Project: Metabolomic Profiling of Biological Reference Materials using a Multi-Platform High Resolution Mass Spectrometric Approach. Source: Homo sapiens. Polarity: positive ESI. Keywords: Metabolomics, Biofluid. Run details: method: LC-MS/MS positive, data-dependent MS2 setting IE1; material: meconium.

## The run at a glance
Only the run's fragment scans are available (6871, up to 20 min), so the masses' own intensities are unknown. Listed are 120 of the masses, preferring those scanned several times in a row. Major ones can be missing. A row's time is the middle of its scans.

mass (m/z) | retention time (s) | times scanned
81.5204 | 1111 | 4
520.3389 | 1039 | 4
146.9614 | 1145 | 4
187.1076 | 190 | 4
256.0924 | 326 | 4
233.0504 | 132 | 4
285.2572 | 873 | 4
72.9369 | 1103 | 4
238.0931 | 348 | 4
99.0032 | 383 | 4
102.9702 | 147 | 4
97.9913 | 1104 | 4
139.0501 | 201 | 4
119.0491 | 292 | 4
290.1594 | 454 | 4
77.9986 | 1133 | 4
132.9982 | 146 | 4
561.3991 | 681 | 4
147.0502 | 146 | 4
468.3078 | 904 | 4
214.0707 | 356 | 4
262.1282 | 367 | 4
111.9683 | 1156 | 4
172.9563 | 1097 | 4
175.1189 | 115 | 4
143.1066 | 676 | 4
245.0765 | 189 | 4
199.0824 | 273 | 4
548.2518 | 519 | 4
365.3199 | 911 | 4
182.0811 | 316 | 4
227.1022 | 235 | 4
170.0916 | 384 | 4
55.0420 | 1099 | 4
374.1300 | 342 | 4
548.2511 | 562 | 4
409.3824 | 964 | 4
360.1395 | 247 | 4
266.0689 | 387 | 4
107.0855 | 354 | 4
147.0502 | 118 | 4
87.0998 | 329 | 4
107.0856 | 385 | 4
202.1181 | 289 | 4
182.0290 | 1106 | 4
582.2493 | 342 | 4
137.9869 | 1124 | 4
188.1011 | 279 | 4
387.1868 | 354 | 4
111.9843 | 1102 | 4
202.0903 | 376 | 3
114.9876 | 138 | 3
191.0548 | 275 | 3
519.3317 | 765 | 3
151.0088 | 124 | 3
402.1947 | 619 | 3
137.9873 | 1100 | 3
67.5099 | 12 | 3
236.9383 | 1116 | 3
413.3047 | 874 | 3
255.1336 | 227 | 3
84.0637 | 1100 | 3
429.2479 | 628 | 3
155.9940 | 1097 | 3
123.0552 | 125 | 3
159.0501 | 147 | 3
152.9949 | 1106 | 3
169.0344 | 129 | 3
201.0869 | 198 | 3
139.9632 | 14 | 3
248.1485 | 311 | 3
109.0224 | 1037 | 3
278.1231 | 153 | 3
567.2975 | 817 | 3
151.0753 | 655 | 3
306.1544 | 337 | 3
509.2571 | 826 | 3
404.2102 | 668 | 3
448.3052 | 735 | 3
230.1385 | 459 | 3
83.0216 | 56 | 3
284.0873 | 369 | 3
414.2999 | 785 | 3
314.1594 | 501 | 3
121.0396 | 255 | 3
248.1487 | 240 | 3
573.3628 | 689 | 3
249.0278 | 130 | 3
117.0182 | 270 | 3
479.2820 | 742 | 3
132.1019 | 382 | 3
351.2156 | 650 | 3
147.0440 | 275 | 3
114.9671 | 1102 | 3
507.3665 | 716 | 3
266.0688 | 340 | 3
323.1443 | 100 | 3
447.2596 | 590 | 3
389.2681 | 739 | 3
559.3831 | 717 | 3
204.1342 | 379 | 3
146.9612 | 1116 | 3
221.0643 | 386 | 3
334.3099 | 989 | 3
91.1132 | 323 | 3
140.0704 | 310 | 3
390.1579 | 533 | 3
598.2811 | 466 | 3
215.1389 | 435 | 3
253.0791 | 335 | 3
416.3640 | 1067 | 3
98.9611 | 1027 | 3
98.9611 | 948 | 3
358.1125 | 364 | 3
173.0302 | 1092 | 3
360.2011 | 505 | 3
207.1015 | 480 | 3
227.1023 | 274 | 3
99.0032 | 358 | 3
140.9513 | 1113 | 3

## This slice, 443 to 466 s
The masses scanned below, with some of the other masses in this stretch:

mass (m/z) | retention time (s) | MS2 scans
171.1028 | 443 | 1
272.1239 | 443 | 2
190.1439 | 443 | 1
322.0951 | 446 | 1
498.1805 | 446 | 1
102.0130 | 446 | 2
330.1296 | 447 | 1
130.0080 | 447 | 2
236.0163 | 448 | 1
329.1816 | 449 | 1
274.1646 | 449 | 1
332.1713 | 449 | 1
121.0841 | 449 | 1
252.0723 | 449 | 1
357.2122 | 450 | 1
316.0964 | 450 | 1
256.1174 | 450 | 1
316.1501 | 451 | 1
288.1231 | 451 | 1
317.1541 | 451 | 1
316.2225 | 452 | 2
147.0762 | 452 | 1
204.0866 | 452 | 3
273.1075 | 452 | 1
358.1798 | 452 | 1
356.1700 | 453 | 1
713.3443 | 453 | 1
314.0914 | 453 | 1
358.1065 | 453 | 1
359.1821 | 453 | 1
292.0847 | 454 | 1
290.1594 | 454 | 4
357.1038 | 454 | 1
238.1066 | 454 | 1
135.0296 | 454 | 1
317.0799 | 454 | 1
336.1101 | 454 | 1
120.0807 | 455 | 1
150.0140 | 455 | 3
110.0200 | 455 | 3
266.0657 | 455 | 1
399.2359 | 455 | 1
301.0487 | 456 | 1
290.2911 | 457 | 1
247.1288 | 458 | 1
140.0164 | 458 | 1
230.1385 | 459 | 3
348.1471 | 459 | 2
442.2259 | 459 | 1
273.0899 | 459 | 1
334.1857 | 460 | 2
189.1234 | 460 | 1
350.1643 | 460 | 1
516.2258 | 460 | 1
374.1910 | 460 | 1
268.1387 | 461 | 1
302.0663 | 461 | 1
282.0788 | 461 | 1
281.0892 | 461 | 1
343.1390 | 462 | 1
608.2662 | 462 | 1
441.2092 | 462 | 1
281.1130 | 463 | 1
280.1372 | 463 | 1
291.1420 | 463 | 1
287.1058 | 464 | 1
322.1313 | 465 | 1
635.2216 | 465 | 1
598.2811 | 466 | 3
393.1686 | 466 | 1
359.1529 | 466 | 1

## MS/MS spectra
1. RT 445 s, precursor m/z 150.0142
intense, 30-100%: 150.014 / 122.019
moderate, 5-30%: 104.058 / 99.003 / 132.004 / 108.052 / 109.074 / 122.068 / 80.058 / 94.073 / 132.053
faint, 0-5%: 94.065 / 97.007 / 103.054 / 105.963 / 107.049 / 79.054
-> Neutral losses: H2O to 132.004, CO to 122.019.

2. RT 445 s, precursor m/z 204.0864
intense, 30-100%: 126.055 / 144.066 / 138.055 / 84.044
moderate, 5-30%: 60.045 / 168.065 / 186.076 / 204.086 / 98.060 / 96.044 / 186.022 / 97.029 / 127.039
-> Composition C8H14NO5+; not identified further. Possibly formed in the source. (p = 1.00).
Annotated peaks: 60.045 = C2H6NO+; 84.044 = C4H6NO+; 96.044 = C5H6NO+; 97.029 = C5H5O2+; 98.060 = C5H8NO+; 126.055 = C6H8NO2+; 127.039 = C6H7O3+; 138.055 = C7H8NO2+; 144.066 = C6H10NO3+; 168.065 = C8H10NO3+; 186.076 = C8H12NO4+; 204.086 = precursor

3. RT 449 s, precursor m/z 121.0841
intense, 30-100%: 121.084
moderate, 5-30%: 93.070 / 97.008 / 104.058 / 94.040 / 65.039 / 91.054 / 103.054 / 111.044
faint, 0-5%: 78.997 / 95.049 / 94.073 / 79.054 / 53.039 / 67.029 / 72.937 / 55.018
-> Composition C8H10N+; not identified further. What was isolated is the M+1 isotope of that ion.

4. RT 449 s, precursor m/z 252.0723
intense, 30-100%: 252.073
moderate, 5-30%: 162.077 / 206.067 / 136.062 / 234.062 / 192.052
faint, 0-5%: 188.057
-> [M+H]+ of C9H9N5O4; best candidate, uncertain: 2-(9H-purin-6-ylamino)butanedioic acid, O=C(O)CC(Nc1ncnc2[nH]cnc12)C(=O)O. (p = 0.53).
Chance of each structure for C9H9N5O4 [M+H]+: 2-(9H-purin-6-ylamino)butanedioic acid, O=C(O)CC(Nc1ncnc2[nH]cnc12)C(=O)O (53%); something else (47%)
Annotated peaks: 136.062 = C5H6N5+; 162.077 = C7H8N5+; 188.057 = C8H6N5O+; 192.052 = C7H6N5O2+; 206.067 = C8H8N5O2+; 234.062 = C9H8N5O3+; 252.073 = precursor

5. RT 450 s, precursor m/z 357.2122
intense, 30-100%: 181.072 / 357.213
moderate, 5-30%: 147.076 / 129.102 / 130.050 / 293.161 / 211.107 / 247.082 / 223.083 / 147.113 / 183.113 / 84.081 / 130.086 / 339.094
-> Likely formula C16H28N4O5 ([M+H]+, ion C16H29N4O5+). A better scan would help confirm this. (p = 0.73).
Annotated peaks: 84.081 = C5H10N+; 129.102 = C6H13N2O+; 130.050 = C5H8NO3+; 130.086 = C6H12NO2+; 147.076 = C5H11N2O3+; 147.113 = C6H15N2O2+; 181.072 = C7H9N4O2+; 183.113 = C9H15N2O2+; 211.107 = C10H15N2O3+; 293.161 = C14H21N4O3+; 357.213 = precursor

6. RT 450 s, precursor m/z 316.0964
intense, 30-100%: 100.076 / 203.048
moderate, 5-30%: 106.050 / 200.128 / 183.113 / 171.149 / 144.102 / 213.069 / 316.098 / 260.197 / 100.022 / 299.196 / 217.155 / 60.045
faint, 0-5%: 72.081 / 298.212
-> Likely formula C12H17N3O5S ([M+H]+, ion C12H18N3O5S+). (p = 0.87). Class: Carboxylic acids and derivatives. A better scan would help confirm this.
Annotated peaks: 60.045 = C2H6NO+; 72.081 = C4H10N+; 100.022 = C4H6NS+; 100.076 = C5H10NO+; 106.050 = C3H8NO3+; 144.102 = C7H14NO2+; 183.113 = C9H15N2O2+; 200.128 = C10H18NO3+; 203.048 = C7H11N2O3S+; 213.069 = C9H13N2O2S+; 316.098 = precursor

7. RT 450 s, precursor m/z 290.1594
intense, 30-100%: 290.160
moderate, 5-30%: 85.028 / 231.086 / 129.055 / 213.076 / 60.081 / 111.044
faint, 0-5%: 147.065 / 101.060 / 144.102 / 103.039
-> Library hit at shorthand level: CAR 6:1;O2 | C13H23NO6 | [M+H]+. Only the carbons, unsaturation and extra oxygens of the chain are known.
Annotated peaks: 60.081 = C3H10N+; 85.028 = C4H5O2+; 111.044 = C6H7O2+; 129.055 = C6H9O3+; 144.102 = C7H14NO2+; 213.076 = C10H13O5+; 231.086 = C10H15O6+; 290.160 = precursor

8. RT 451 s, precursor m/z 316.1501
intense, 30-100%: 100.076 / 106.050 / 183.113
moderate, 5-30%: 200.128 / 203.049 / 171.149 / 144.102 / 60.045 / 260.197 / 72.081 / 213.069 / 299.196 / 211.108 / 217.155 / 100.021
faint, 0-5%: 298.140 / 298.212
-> Ion formula probably C13H22N3O6+. (p = 0.89).
Annotated peaks: 60.045 = C2H6NO+; 72.081 = C4H10N+; 100.076 = C5H10NO+; 106.050 = C3H8NO3+; 144.102 = C7H14NO2+; 171.149 = C9H19N2O+; 183.113 = C9H15N2O2+; 200.128 = C10H18NO3+; 211.108 = C10H15N2O3+; 217.155 = C10H21N2O3+; 298.140 = C13H20N3O5+

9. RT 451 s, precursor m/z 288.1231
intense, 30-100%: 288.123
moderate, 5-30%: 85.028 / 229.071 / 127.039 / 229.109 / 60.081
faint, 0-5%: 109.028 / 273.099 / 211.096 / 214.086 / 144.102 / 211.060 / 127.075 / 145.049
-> Low-mass fragments fit 127.075 C7H11O2+, 127.039 C6H7O3+, 109.028 C6H5O2+, 85.028 C4H5O2+, 60.081 C3H10N+.

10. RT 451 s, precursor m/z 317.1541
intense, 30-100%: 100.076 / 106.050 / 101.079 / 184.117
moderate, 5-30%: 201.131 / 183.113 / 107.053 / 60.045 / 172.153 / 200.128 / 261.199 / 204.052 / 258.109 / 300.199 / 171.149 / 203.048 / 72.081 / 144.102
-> Ion formula probably C13H22N3O6+. What was isolated is the M+1 isotope of that ion. (p = 0.72)

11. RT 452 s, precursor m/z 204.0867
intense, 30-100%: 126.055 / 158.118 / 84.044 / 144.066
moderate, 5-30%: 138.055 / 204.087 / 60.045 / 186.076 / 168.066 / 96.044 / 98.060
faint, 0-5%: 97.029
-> Composition C8H14NO5+; not identified further. (p = 1.00). Class: Organooxygen compounds. Possibly formed in the source.
Annotated peaks: 60.045 = C2H6NO+; 84.044 = C4H6NO+; 96.044 = C5H6NO+; 97.029 = C5H5O2+; 98.060 = C5H8NO+; 126.055 = C6H8NO2+; 138.055 = C7H8NO2+; 144.066 = C6H10NO3+; 168.066 = C8H10NO3+; 186.076 = C8H12NO4+; 204.087 = precursor

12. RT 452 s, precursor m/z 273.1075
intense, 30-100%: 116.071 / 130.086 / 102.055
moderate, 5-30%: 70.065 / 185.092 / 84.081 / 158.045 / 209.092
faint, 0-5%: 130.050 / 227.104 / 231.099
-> Ion formula probably C11H17N2O6+. (p = 0.86).
Annotated peaks: 70.065 = C4H8N+; 84.081 = C5H10N+; 102.055 = C4H8NO2+; 116.071 = C5H10NO2+; 130.050 = C5H8NO3+; 130.086 = C6H12NO2+; 158.045 = C6H8NO4+; 185.092 = C8H13N2O3+; 209.092 = C10H13N2O3+; 227.104 = C10H15N2O4+

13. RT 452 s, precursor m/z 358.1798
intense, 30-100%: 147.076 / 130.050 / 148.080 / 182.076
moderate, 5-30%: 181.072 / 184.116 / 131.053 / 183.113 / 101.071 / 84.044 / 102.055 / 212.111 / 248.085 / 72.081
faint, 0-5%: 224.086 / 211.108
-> Low-mass fragments fit 147.076 C5H11N2O3+, 130.050 C5H8NO3+, 102.055 C4H8NO2+, 101.071 C4H9N2O+, 84.044 C4H6NO+, 72.081 C4H10N+.

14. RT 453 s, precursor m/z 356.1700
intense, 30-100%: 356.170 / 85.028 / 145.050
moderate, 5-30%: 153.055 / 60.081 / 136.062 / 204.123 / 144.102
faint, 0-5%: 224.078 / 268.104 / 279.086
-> Composition C17H26NO7+; not identified further. (p = 0.95).
Annotated peaks: 60.081 = C3H10N+; 85.028 = C4H5O2+; 144.102 = C7H14NO2+; 145.050 = C6H9O4+; 153.055 = C8H9O3+; 204.123 = C9H18NO4+; 279.086 = C14H15O6+; 356.170 = precursor

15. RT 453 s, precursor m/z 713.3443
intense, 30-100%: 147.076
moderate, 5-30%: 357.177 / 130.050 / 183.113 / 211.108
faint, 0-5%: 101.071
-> Low-mass fragments fit 147.076 C5H11N2O3+, 130.050 C5H8NO3+. Tentative formulas, best first: C29H53N4O16+ 0.46.

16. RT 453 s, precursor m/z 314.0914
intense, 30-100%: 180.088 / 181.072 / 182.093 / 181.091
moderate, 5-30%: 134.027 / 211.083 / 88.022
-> [M+H]+ of C11H15N5O4S; best candidate, uncertain: CSCC1OC(n2cnc3c(=O)[nH]c(N)nc32)C(O)C1O. A better scan would help confirm this. (p = 0.50).
Chance of each structure for C11H15N5O4S [M+H]+: CSCC1OC(n2cnc3c(=O)[nH]c(N)nc32)C(O)C1O (50%); something else (50%)
Annotated peaks: 88.022 = C3H6NS+; 134.027 = C4H8NO2S+; 180.088 = C7H10N5O+; 181.072 = C7H9N4O2+; 211.083 = C8H11N4O3+

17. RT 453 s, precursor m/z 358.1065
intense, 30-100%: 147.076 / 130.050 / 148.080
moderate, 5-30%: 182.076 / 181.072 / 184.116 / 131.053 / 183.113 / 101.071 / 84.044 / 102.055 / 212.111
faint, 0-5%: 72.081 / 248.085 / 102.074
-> Ion formula probably C14H20N3O6S+. (p = 0.57).
Annotated peaks: 72.081 = C4H10N+; 84.044 = C4H6NO+; 101.071 = C4H9N2O+; 102.055 = C4H8NO2+; 130.050 = C5H8NO3+; 147.076 = C5H11N2O3+; 182.076 = C10H14OS+•; 183.113 = C9H15N2O2+; 184.116 = C10H18NS+; 212.111 = C11H18NOS+; 248.085 = C12H14N3OS+

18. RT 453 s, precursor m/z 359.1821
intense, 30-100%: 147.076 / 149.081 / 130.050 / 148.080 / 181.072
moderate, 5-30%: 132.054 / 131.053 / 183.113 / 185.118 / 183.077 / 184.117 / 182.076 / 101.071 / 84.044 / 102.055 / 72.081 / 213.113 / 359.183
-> Low-mass fragments fit 149.081 C6H13O4+, 147.076 C5H11N2O3+, 130.050 C5H8NO3+, 102.055 C4H8NO2+, 101.071 C4H9N2O+, 84.044 C4H6NO+, 72.081 C4H10N+.

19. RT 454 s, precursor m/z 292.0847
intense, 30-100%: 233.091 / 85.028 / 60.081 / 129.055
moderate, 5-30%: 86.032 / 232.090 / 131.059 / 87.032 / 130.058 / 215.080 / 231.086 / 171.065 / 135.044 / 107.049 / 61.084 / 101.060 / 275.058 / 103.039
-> Composition C11H18NO6S+; not identified further. A better scan would help confirm this.

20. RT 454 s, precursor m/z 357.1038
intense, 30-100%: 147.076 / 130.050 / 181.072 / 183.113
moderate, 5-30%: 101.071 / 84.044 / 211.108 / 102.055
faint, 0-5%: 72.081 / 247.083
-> Ion C13H17N4O8+; neutral C13H16N4O8, RDBE 8; structure open.
Annotated peaks: 72.081 = C4H10N+; 84.044 = C4H6NO+; 101.071 = C4H9N2O+; 102.055 = C4H8NO2+; 130.050 = C5H8NO3+; 147.076 = C5H11N2O3+; 181.072 = C7H9N4O2+; 183.113 = C9H15N2O2+; 211.108 = C10H15N2O3+; 247.083 = C11H11N4O3+

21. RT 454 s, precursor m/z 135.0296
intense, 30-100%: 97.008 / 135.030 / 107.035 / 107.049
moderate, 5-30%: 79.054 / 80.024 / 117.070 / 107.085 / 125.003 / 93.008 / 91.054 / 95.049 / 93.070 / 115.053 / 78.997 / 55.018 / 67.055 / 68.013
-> Neutral losses: CO to 107.035. Low-mass fragments fit 107.035 C4H3N4+, 80.024 C3H2N3+, 68.013 C3H2NO+, 55.018 C3H3O+.

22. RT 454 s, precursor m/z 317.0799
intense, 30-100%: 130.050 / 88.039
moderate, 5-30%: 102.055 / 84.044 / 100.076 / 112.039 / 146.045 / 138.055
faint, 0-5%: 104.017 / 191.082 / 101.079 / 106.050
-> Ion formula probably C12H17N2O6S+. (p = 0.58).
Annotated peaks: 84.044 = C4H6NO+; 88.039 = C3H6NO2+; 100.076 = C5H10NO+; 102.055 = C4H8NO2+; 104.017 = C3H6NOS+; 106.050 = C3H8NO3+; 112.039 = C5H6NO2+; 130.050 = C5H8NO3+; 138.055 = C7H8NO2+; 146.045 = C5H8NO4+; 191.082 = C10H11N2O2+

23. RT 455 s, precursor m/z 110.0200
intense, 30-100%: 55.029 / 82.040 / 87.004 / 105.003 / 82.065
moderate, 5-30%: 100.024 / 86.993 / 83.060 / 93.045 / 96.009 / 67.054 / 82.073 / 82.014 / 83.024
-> Reads as inorganic or metal-containing ion. A better scan would help confirm this. (p = 0.90)

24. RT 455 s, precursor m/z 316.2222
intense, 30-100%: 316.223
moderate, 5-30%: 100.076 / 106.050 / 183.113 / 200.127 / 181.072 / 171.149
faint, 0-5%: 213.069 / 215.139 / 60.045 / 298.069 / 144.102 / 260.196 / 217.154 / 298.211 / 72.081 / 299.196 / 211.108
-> Likely formula C15H29N3O4 ([M+H]+, ion C15H30N3O4+). A better scan would help confirm this. (p = 0.79).
Annotated peaks: 60.045 = C2H6NO+; 72.081 = C4H10N+; 100.076 = C5H10NO+; 106.050 = C3H8NO3+; 144.102 = C7H14NO2+; 171.149 = C9H19N2O+; 183.113 = C9H15N2O2+; 200.127 = C10H18NO3+; 215.139 = C10H19N2O3+; 217.154 = C10H21N2O3+; 260.196 = C12H26N3O3+; 299.196 = C15H27N2O4+; 316.223 = precursor

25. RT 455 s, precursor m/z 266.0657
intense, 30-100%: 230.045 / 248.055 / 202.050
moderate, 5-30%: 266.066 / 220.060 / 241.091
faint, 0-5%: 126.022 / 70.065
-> Likely formula C12H11NO6 ([M+H]+, ion C12H12NO6+). (p = 0.70).
Chance of each structure for C12H11NO6 [M+H]+: 2-(1-hydroxy-3-oxo-1H-isoindol-2-yl)butanedioic acid, O=C(O)CC(C(=O)O)N1C(=O)c2ccccc2C1O (9%); 4-(2,3-dioxo-1H-indol-5-yl)-3,4-dihydroxybutanoic acid, O=C(O)CC(O)C(O)c1ccc2c(c1)C(=O)C(=O)N2 (3%); something else (88%)
Annotated peaks: 70.065 = C4H8N+; 202.050 = C11H8NO3+; 220.060 = C11H10NO4+; 230.045 = C12H8NO4+; 248.055 = C12H10NO5+; 266.066 = precursor

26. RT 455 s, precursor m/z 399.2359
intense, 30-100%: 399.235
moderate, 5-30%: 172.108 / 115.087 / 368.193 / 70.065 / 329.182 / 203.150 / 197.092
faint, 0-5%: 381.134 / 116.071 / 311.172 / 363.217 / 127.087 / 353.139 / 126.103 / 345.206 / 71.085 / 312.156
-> Low-mass fragments fit 172.108 C7H14N3O2+, 127.087 C6H11N2O+, 126.103 C6H12N3+, 116.071 C5H10NO2+, 115.087 C5H11N2O+, 71.085 C5H11+, 70.065 C4H8N+. Tentative formulas, best first: C17H31N6O5+ 0.25.

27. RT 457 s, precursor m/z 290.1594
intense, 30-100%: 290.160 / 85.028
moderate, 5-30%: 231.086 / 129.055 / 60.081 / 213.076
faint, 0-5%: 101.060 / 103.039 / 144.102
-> Probably CAR 6:1;O2, C13H23NO6, as [M+H]+. (p = 0.76).
Annotated peaks: 60.081 = C3H10N+; 85.028 = C4H5O2+; 101.060 = C5H9O2+; 103.039 = C4H7O3+; 129.055 = C6H9O3+; 144.102 = C7H14NO2+; 213.076 = C10H13O5+; 231.086 = C10H15O6+; 290.160 = precursor

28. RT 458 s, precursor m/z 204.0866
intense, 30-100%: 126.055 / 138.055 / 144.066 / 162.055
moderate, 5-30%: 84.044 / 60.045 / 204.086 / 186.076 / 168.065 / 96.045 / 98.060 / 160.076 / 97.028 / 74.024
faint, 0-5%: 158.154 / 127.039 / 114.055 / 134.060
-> Composition C8H14NO5+; not identified further. (p = 1.00).
Annotated peaks: 60.045 = C2H6NO+; 74.024 = C2H4NO2+; 84.044 = C4H6NO+; 96.045 = C5H6NO+; 97.028 = C5H5O2+; 98.060 = C5H8NO+; 114.055 = C5H8NO2+; 126.055 = C6H8NO2+; 127.039 = C6H7O3+; 138.055 = C7H8NO2+; 144.066 = C6H10NO3+; 168.065 = C8H10NO3+; 186.076 = C8H12NO4+; 204.086 = precursor

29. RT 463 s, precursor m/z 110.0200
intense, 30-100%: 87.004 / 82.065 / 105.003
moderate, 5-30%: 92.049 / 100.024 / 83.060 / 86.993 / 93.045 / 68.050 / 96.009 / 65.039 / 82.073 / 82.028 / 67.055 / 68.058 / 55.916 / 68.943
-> Reads as inorganic or metal-containing ion. A better scan would help confirm this. (p = 0.90)

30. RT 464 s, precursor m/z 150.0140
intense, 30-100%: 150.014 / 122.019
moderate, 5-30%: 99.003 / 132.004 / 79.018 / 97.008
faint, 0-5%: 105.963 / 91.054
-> Neutral losses: H2O to 132.004, CO to 122.019. Low-mass fragments fit 79.018 C5H3O+.

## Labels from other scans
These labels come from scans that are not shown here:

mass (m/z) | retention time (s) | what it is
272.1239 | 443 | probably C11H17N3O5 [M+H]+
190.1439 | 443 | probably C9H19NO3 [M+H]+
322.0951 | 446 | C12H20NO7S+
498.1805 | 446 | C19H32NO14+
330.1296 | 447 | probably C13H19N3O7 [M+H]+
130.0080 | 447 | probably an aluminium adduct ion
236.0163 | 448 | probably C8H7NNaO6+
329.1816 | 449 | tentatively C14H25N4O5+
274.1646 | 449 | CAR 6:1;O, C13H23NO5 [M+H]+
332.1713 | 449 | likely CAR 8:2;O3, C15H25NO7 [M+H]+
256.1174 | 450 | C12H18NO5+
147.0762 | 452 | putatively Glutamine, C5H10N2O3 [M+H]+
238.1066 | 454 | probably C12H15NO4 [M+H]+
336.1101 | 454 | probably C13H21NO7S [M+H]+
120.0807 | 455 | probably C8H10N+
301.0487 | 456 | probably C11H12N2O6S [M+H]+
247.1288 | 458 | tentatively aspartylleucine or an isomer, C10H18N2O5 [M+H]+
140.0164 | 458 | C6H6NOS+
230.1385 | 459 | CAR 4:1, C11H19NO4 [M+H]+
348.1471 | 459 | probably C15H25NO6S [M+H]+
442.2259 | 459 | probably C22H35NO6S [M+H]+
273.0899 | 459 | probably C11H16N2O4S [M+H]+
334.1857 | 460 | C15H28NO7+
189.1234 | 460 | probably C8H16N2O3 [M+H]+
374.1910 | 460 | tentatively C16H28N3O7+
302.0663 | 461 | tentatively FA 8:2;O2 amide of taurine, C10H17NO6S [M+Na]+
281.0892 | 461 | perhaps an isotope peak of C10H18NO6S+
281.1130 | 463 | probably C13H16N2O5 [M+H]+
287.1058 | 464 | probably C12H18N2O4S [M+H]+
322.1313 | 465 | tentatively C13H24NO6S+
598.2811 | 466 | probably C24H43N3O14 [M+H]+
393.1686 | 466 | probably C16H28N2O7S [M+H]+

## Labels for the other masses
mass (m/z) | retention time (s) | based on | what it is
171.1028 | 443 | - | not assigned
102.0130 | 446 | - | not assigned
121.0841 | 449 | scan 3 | perhaps an isotope peak of C8H10N+
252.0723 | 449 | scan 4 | tentatively 2-(9H-purin-6-ylamino)butanedioic acid, C9H9N5O4 [M+H]+
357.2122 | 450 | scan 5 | probably C16H28N4O5 [M+H]+
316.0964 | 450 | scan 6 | probably C12H17N3O5S [M+H]+
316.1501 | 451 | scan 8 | tentatively C13H22N3O6+
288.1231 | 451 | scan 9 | not assigned
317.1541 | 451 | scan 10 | perhaps an isotope peak of C13H22N3O6+
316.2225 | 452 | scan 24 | probably C15H29N3O4 [M+H]+
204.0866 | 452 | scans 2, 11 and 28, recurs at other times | C8H14NO5+ (perhaps background, or a peak's tail)
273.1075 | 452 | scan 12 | tentatively C11H17N2O6+
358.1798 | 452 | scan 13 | not assigned
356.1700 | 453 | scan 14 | C17H26NO7+
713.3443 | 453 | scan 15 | not assigned
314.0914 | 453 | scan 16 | tentatively CSCC1OC(n2cnc3c(=O)[nH]c(N)nc32)C(O)C1O, C11H15N5O4S [M+H]+
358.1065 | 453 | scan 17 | tentatively C14H20N3O6S+
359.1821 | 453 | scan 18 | not assigned
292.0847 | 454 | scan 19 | probably C11H18NO6S+
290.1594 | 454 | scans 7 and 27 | putatively CAR 6:1;O2, C13H23NO6 [M+H]+
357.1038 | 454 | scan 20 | C13H17N4O8+
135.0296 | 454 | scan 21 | not assigned
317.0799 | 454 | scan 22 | tentatively C12H17N2O6S+
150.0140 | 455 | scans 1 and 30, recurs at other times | not assigned (perhaps background, or a peak's tail)
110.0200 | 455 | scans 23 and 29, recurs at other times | probably an inorganic or metal-containing ion (perhaps background, or a peak's tail)
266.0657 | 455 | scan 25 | probably C12H11NO6 [M+H]+
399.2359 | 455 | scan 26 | not assigned
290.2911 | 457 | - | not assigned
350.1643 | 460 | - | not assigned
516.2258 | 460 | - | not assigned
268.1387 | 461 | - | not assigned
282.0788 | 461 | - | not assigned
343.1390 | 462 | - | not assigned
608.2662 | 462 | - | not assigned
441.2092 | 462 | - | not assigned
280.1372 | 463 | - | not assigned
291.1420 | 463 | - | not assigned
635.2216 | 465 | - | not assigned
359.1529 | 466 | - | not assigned